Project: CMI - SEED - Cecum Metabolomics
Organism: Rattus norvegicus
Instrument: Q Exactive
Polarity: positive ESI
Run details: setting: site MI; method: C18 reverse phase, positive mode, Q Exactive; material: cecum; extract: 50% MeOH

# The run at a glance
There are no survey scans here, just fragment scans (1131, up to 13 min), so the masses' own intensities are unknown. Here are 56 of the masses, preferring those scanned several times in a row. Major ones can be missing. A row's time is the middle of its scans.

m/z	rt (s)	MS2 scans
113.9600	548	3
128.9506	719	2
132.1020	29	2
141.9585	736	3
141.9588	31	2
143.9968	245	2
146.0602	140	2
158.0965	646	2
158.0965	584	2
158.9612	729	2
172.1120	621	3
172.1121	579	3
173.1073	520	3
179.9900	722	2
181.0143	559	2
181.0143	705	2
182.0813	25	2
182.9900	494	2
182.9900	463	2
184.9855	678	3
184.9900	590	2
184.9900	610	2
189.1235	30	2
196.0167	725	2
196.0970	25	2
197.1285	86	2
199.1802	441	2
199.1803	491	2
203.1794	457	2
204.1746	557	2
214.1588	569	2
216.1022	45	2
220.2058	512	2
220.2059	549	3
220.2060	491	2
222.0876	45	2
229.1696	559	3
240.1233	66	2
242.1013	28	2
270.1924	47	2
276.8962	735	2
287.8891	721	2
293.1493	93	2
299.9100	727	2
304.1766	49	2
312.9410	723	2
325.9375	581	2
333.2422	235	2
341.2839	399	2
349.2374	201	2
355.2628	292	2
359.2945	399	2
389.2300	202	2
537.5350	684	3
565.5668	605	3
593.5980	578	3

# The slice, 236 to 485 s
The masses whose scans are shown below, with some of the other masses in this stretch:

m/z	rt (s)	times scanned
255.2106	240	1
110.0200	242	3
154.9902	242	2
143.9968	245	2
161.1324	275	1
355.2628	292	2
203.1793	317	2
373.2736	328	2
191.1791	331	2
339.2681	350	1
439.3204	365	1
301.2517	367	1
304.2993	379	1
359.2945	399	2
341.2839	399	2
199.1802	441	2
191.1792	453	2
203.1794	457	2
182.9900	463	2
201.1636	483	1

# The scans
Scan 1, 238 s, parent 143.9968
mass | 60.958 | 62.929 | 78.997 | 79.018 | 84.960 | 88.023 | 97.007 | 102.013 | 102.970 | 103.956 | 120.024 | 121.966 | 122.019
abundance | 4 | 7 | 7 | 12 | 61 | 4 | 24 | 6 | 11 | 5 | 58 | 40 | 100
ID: Reads as inorganic or metal-containing ion. A better scan would help confirm this. Confidence 0.78.

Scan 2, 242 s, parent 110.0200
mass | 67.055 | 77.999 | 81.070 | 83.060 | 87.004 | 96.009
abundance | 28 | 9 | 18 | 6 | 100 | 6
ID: No confident match or formula.

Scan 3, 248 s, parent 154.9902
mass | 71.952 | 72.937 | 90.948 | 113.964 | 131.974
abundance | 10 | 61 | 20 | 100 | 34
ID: Reads as inorganic or metal-containing ion. Confidence 0.80.

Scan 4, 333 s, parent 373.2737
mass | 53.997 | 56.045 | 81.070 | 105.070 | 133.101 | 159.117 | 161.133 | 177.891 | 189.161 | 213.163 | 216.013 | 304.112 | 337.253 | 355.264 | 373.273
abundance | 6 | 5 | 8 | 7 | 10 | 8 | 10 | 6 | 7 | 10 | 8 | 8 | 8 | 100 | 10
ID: The ion is C24H37O3+. Confidence 0.99. Likely class: Steroids and steroid derivatives.
Peak formulas, by exact mass: m/z 81.070 C6H9+; m/z 105.070 C8H9+; m/z 133.101 C10H13+; m/z 159.117 C12H15+; m/z 161.133 C12H17+; m/z 213.163 C16H21+; m/z 337.253 C24H33O+ (2 H2O lost); m/z 355.264 C24H35O2+ (H2O lost); m/z 373.273 C24H37O3+ (precursor)

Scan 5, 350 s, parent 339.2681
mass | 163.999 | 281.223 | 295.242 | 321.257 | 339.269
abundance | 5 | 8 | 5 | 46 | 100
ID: The ion is C24H35O+. Confidence 0.95.
Peak formulas, by exact mass: m/z 295.242 C22H31+ (C2H4O lost); m/z 321.257 C24H33+ (H2O lost); m/z 339.269 C24H35O+ (precursor)

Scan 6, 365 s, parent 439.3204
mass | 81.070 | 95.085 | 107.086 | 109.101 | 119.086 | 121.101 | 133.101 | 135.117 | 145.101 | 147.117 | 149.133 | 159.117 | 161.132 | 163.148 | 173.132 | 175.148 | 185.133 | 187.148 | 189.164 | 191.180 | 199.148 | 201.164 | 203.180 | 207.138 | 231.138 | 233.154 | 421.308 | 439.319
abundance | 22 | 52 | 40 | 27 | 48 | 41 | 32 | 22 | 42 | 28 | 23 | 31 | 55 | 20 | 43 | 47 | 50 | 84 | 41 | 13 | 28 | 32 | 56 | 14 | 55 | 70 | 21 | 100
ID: The ion is C29H43O3+. Confidence 1.00.
Peak formulas, by exact mass: m/z 81.070 C6H9+; m/z 95.085 C7H11+; m/z 107.086 C8H11+; m/z 109.101 C8H13+; m/z 119.086 C9H11+; m/z 121.101 C9H13+; m/z 133.101 C10H13+; m/z 135.117 C10H15+; m/z 145.101 C11H13+; m/z 147.117 C11H15+; m/z 149.133 C11H17+; m/z 159.117 C12H15+; m/z 161.132 C12H17+; m/z 163.148 C12H19+; m/z 173.132 C13H17+; m/z 175.148 C13H19+; m/z 185.133 C14H17+; m/z 187.148 C14H19+; m/z 189.164 C14H21+; m/z 191.180 C14H23+; m/z 199.148 C15H19+; m/z 201.164 C15H21+; m/z 203.180 C15H23+; m/z 207.138 C13H19O2+; m/z 231.138 C15H19O2+; m/z 233.154 C15H21O2+; m/z 421.308 C29H41O2+ (H2O lost); m/z 439.319 C29H43O3+ (precursor)

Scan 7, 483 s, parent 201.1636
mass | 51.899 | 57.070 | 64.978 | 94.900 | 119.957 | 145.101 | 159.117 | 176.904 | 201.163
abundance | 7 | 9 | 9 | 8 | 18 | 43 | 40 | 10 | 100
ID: The ion is C15H21+. Confidence 1.00.
Peak formulas, by exact mass: m/z 57.070 C4H9+; m/z 145.101 C11H13+ (C4H8 lost); m/z 159.117 C12H15+ (C3H6 lost); m/z 201.163 C15H21+ (precursor)

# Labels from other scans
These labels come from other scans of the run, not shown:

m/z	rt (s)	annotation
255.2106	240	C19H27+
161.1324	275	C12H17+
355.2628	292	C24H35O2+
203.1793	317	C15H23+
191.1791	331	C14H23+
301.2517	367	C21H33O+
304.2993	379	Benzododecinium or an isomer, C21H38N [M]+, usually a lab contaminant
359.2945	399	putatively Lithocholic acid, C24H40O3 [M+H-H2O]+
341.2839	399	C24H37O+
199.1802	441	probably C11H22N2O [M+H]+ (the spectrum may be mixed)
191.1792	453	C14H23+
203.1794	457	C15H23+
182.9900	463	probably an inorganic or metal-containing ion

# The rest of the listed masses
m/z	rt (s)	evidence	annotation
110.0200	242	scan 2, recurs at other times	unlabelled (perhaps background, or a peak's tail)
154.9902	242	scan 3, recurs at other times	probably an inorganic or metal-containing ion (perhaps background, or a peak's tail)
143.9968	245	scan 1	probably an inorganic or metal-containing ion
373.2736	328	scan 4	C24H37O3+
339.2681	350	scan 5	C24H35O+
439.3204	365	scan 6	C29H43O3+
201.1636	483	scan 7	C15H21+